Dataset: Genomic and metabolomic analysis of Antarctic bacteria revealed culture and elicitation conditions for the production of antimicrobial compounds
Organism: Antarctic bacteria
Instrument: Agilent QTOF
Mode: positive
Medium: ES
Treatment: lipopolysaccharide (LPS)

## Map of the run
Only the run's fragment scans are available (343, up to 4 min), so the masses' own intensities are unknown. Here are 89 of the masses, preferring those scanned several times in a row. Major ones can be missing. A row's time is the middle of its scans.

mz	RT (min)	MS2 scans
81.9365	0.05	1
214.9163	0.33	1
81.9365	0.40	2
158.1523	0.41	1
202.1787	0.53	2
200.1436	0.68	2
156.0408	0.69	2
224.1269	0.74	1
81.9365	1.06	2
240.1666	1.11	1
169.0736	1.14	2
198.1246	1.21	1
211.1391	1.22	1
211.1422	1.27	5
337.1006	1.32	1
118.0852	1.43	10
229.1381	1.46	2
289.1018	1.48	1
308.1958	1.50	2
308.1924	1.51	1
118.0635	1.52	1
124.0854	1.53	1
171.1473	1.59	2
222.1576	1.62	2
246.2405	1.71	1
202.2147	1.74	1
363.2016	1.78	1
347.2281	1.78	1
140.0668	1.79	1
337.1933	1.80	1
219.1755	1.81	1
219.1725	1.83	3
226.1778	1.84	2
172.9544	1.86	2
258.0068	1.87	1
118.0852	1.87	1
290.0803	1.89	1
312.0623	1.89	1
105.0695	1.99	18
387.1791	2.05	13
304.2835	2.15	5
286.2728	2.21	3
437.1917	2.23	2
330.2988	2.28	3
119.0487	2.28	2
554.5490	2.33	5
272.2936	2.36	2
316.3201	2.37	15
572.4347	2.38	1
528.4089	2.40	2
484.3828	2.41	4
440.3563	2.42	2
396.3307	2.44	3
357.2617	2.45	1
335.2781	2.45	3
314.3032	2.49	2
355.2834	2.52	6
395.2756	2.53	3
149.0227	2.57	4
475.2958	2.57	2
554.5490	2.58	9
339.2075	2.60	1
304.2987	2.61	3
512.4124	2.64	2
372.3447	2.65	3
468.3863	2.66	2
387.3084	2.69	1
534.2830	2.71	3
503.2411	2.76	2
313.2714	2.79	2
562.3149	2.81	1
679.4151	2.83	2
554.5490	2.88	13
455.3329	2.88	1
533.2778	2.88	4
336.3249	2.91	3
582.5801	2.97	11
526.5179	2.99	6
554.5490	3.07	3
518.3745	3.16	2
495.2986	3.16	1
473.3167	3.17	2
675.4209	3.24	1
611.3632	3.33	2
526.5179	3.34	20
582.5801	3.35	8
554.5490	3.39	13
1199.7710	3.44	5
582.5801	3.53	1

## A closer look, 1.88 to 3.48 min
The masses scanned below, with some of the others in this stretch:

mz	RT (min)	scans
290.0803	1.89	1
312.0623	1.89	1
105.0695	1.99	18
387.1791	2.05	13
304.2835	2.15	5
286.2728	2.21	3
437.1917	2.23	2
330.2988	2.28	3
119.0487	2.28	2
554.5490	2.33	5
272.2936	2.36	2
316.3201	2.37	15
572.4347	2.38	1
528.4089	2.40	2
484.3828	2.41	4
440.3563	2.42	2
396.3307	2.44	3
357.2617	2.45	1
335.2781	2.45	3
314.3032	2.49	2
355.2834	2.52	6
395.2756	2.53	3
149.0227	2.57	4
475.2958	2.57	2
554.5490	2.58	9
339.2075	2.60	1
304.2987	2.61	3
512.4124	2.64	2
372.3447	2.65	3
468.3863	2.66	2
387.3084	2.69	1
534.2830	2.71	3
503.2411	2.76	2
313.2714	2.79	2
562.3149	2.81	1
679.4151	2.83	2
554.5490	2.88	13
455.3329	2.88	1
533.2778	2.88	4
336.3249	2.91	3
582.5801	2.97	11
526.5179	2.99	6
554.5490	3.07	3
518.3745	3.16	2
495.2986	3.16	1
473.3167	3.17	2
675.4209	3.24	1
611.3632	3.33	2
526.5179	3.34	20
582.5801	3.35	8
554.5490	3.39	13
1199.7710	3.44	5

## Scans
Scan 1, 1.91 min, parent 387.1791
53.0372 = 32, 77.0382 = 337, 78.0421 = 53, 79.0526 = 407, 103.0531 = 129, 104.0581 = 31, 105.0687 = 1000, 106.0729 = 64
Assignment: Formula candidates: C23H23N4O2+ 0.26.

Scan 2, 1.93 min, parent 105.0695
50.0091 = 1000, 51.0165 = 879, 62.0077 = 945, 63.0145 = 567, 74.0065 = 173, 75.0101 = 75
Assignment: Ion formula C8H9+; adduct and structure open. Some main peaks are unassigned, so the spectrum may be mixed.

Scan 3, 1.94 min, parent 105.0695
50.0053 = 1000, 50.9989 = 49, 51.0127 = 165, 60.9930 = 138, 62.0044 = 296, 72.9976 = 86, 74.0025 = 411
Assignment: Ion formula C8H9+; adduct and structure open. Some main peaks are unassigned, so the spectrum may be mixed.

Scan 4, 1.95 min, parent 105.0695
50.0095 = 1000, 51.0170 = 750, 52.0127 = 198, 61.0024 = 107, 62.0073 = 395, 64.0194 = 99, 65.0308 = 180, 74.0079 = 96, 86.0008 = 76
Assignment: Ion formula C8H9+; adduct and structure open. Some main peaks are unassigned, so the spectrum may be mixed.

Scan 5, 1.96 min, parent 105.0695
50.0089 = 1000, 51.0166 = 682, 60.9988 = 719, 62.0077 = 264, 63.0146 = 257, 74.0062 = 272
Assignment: Ion formula C8H9+; adduct and structure open. Some main peaks are unassigned, so the spectrum may be mixed.

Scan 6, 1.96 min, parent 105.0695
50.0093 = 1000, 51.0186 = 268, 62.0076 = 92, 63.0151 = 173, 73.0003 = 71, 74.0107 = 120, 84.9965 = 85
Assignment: Ion formula C8H9+; adduct and structure open. Some main peaks are unassigned, so the spectrum may be mixed.

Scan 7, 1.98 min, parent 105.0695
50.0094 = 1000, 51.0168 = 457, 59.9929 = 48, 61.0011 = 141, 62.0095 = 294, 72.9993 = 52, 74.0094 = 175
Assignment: Ion formula C8H9+; adduct and structure open. Some main peaks are unassigned, so the spectrum may be mixed.

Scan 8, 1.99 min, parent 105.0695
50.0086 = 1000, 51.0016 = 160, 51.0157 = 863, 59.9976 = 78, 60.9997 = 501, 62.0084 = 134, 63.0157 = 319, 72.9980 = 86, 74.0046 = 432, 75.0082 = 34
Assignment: Ion formula C8H9+; adduct and structure open. Some main peaks are unassigned, so the spectrum may be mixed.

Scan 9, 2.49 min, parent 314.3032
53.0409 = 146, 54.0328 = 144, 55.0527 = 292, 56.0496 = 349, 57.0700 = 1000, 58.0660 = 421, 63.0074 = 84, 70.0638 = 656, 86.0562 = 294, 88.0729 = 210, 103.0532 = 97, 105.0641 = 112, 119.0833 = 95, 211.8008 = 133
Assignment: C19H40NO2+; most likely C19H39NO2 as [M+H]+. No structure assigned.
Annotated peaks: 70.0638 C4H8N+; 58.0660 C3H8N+; 57.0700 C4H9+; 56.0496 C3H6N+; 55.0527 C4H7+; 54.0328 C3H4N+

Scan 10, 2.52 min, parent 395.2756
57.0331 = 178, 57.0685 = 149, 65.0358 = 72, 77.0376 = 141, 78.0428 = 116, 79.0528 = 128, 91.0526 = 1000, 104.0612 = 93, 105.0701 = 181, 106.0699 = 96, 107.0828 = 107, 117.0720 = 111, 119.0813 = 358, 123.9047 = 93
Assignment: Best ion formula, uncertain: C23H39O5+. This scan alone may not settle the call.
Annotated peaks: 105.0701 C8H9+; 91.0526 C7H7+; 79.0528 C6H7+; 77.0376 C6H5+; 57.0685 C4H9+; 57.0331 C3H5O+
Possible structures for C23H38O5 [M+H]+ (probability): 26% Gemeprost, CCCCC(C)(C)C(O)C=CC1C(O)CC(=O)C1CCCCC=CC(=O)OC; 74% none of these

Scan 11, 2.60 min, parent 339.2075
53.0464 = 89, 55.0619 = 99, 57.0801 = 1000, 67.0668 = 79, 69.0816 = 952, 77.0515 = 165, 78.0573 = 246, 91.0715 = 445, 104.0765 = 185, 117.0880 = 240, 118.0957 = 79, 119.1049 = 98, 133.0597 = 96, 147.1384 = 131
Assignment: Best ion formula, uncertain: C21H27N2O2+. This scan alone may not settle the call. Some main peaks are unassigned, so the spectrum may be mixed.

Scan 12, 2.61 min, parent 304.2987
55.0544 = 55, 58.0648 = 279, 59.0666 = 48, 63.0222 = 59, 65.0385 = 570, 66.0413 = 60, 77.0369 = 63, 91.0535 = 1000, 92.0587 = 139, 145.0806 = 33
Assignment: Likely Benzododecinium, CCCCCCCCCCCC[N+](C)(C)Cc1ccccc1 or a close isomer (C21H38N, [M]+).
Annotated peaks: 91.0535 C7H7+; 77.0369 C6H5+; 65.0385 C5H5+; 63.0222 C5H3+; 58.0648 C3H8N+; 55.0544 C4H7+

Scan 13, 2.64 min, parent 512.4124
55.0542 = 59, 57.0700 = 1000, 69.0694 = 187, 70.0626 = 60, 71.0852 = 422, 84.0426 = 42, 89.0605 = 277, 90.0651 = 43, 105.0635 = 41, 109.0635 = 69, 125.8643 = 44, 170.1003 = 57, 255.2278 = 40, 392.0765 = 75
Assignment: C26H58NO8+; most likely C26H54O8 as [M+NH4]+. No structure assigned.
Annotated peaks: 109.0635 C7H9O+; 89.0605 C4H9O2+; 71.0852 C5H11+; 69.0694 C5H9+; 57.0700 C4H9+; 55.0542 C4H7+
Possible structures for C26H54O8 [M+NH4]+ (probability): 53% Dodecylheptaglycol, CCCCCCCCCCCCOCCOCCOCCOCCOCCOCCOCCO; 47% none of these

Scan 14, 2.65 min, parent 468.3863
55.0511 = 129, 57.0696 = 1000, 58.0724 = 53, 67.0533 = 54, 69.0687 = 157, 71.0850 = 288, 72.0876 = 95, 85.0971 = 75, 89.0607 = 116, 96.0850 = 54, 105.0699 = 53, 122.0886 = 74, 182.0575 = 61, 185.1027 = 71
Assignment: Tentatively Hexaethylene glycol monododecyl ether, CCCCCCCCCCCCOCCOCCOCCOCCOCCOCCO or a related isomer (C24H50O7, [M+NH4]+). Class: Organooxygen compounds.
Annotated peaks: 105.0699 C8H9+; 71.0850 C5H11+; 69.0687 C5H9+; 67.0533 C5H7+; 57.0696 C4H9+

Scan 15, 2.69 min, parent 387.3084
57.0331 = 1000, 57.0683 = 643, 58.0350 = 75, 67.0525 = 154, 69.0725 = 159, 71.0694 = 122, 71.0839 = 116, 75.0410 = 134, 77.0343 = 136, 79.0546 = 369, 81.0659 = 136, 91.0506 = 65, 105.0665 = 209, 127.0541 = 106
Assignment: Best ion formula, uncertain: C22H43O5+.
Annotated peaks: 127.0541 C10H7+; 79.0546 C6H7+; 71.0839 C5H11+; 67.0525 C5H7+; 57.0683 C4H9+; 57.0331 C3H5O+

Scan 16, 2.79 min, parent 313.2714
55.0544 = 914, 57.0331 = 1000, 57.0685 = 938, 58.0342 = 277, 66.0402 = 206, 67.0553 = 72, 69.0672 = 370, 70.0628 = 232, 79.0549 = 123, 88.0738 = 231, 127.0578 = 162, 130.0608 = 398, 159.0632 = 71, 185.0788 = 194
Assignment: C19H37O3+; most likely C19H36O3 as [M+H]+. No structure assigned. This scan alone may not settle the call.
Annotated peaks: 79.0549 C6H7+; 67.0553 C5H7+; 57.0685 C4H9+; 57.0331 C3H5O+; 55.0544 C4H7+

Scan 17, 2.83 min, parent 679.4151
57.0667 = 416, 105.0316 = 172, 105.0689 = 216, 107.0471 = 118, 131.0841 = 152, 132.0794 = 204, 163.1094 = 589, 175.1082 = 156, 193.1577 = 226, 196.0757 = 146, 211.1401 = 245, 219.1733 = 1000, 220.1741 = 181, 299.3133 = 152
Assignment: [M+Na]+ of C39H60O8; best candidate, uncertain: CC(C)(C)c1cc(CCC(=O)OCC(CO)(CO)COC(=O)CCc2cc(C(C)(C)C)c(O)c(C(C)(C)C)c2)cc(C(C)(C)C)c1O. This ion alone may not settle the call.
Annotated peaks: 193.1577 C13H21O+; 175.1082 C10H16NaO+; 163.1094 C9H16NaO+; 107.0471 C5H8NaO+; 105.0689 C8H9+

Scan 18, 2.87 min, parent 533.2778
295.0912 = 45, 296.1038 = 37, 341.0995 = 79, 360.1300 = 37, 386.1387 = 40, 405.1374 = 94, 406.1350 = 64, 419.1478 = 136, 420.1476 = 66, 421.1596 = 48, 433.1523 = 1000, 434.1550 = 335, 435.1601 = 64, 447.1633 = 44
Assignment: [M+H]+ of C35H36N2O3; best candidate, uncertain: 2-Anilino-3-methyl-6-(dibutylamino)fluoran, CCCCN(CCCC)c1ccc2c(c1)Oc1cc(C)c(Nc3ccccc3)cc1C21OC(=O)c2ccccc21.
Annotated peaks: 433.1523 C28H21N2O3+
Possible structures for C35H36N2O3 [M+H]+ (probability): 59% 2-Anilino-3-methyl-6-(dibutylamino)fluoran, CCCCN(CCCC)c1ccc2c(c1)Oc1cc(C)c(Nc3ccccc3)cc1C21OC(=O)c2ccccc21; 41% none of these

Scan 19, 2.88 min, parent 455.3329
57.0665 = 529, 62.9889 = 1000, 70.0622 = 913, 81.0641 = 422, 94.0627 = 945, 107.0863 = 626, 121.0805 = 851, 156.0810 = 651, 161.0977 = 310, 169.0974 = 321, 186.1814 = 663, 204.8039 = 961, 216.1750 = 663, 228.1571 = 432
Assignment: Small ions: 156.0810 C11H10N+, 107.0863 C8H11+.

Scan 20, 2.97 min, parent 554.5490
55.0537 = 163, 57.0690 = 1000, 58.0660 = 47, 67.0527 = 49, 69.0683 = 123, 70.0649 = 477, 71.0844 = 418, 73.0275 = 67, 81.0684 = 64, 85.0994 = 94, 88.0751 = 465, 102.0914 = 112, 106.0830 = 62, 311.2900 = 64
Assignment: Best ion formula, uncertain: C35H72NO3+.
Annotated peaks: 85.0994 C6H13+; 81.0684 C6H9+; 73.0275 C3H5O2+; 71.0844 C5H11+; 69.0683 C5H9+; 67.0527 C5H7+; 57.0690 C4H9+; 55.0537 C4H7+

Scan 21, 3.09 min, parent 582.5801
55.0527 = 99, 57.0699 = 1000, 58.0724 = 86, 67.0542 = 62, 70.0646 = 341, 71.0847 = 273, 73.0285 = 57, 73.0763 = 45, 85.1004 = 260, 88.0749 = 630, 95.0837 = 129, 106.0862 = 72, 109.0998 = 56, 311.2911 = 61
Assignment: Formula candidates: C37H76NO3+ 0.77. The first would be C37H75NO3 as [M+H]+. Assuming C37H76NO3+: assigned product ions: 311.2911 C20H39O2+, 109.0998 C8H13+, 106.0862 C4H12NO2+, 95.0837 C7H11+, 88.0749 C4H10NO+, 85.1004 C6H13+, 73.0285 C3H5O2+, 71.0847 C5H11+, 70.0646 C4H8N+, 67.0542 C5H7+, 57.0699 C4H9+, 55.0527 C4H7+.

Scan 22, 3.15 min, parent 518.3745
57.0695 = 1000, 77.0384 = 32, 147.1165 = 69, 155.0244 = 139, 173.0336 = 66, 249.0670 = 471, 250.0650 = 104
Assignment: C31H53NO3P+; most likely C31H49O3P as [M+NH4]+. No structure assigned.
Annotated peaks: 147.1165 C11H15+; 57.0695 C4H9+

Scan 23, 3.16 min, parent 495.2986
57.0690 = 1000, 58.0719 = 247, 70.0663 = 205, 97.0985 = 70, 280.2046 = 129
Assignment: Small ions: 70.0663 C4H8N+, 57.0690 C4H9+.

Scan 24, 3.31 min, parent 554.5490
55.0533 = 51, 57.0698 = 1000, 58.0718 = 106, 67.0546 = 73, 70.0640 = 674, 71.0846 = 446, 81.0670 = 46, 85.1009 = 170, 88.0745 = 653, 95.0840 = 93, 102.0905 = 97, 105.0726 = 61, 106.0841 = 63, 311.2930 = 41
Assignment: Best ion formula, uncertain: C35H72NO3+.
Annotated peaks: 311.2930 C20H39O2+; 95.0840 C7H11+; 85.1009 C6H13+; 71.0846 C5H11+; 67.0546 C5H7+; 57.0698 C4H9+; 55.0533 C4H7+

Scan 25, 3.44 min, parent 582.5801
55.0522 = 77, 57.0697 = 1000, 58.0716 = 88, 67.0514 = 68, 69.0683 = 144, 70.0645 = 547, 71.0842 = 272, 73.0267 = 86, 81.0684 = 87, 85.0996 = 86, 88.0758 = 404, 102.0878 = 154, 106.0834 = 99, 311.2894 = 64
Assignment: Formula candidates: C37H76NO3+ 0.77. The first would be C37H75NO3 as [M+H]+. Assuming C37H76NO3+: fragments: 88.0758 C4H10NO+, 85.0996 C6H13+, 81.0684 C6H9+, 73.0267 C3H5O2+, 71.0842 C5H11+, 70.0645 C4H8N+, 69.0683 C5H9+, 57.0697 C4H9+.

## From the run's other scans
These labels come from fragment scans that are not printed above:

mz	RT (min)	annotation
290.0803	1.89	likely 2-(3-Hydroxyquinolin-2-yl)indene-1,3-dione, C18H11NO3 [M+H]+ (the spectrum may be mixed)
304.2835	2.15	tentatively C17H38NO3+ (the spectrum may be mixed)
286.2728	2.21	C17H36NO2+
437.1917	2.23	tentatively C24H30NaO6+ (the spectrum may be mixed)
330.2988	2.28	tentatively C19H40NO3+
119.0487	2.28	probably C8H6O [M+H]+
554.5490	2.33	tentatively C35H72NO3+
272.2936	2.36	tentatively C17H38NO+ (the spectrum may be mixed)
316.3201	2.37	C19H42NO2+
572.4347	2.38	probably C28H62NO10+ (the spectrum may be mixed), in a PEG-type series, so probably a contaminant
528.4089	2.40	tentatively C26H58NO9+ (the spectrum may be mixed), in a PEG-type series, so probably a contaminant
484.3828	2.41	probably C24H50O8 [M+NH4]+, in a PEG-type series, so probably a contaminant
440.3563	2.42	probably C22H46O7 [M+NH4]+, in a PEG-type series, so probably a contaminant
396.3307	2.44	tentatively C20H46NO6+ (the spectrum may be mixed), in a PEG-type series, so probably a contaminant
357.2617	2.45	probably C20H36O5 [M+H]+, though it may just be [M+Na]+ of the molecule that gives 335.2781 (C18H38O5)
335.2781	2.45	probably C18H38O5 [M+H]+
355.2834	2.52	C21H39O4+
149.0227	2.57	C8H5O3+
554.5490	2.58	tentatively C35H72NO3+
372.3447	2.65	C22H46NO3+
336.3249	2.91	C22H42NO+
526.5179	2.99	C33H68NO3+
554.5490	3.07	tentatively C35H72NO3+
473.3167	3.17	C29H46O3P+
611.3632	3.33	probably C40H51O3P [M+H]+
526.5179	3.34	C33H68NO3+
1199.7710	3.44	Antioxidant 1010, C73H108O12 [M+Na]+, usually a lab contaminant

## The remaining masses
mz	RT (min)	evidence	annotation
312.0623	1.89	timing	probably [M+Na]+ of the molecule that gives 290.0803 (likely 2-(3-Hydroxyquinolin-2-yl)indene-1,3-dione)
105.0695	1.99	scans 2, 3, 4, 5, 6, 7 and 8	probably C8H9+ (the spectrum may be mixed)
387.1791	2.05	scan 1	unassigned
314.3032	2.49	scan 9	probably C19H39NO2 [M+H]+
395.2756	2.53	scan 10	tentatively C23H39O5+
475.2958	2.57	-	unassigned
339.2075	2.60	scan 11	tentatively C21H27N2O2+ (the spectrum may be mixed)
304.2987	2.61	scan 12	likely Benzododecinium or an isomer, C21H38N [M]+, usually a lab contaminant
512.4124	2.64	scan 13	probably C26H54O8 [M+NH4]+
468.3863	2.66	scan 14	tentatively Hexaethylene glycol monododecyl ether or an isomer, C24H50O7 [M+NH4]+, usually a lab contaminant
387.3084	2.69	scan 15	tentatively C22H43O5+
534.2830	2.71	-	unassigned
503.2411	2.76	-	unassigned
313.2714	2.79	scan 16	probably C19H36O3 [M+H]+
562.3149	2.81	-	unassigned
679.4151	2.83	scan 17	tentatively CC(C)(C)c1cc(CCC(=O)OCC(CO)(CO)COC(=O)CCc2cc(C(C)(C)C)c(O)c(C(C)(C)C)c2)cc(C(C)(C)C)c1O, C39H60O8 [M+Na]+, usually a lab contaminant
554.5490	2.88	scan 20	tentatively C35H72NO3+
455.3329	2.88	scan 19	unassigned
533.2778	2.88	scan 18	tentatively 2-Anilino-3-methyl-6-(dibutylamino)fluoran, C35H36N2O3 [M+H]+, usually a lab contaminant
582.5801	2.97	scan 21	unassigned
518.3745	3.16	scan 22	probably C31H49O3P [M+NH4]+
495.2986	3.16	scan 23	unassigned
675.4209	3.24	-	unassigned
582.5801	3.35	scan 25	unassigned
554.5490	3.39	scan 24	tentatively C35H72NO3+

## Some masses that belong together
- At 1.89 min, 2 masses probably come from one molecule, likely 2-(3-Hydroxyquinolin-2-yl)indene-1,3-dione (C18H11NO3): 290.0803 [M+H]+ and 312.0623 [M+Na]+.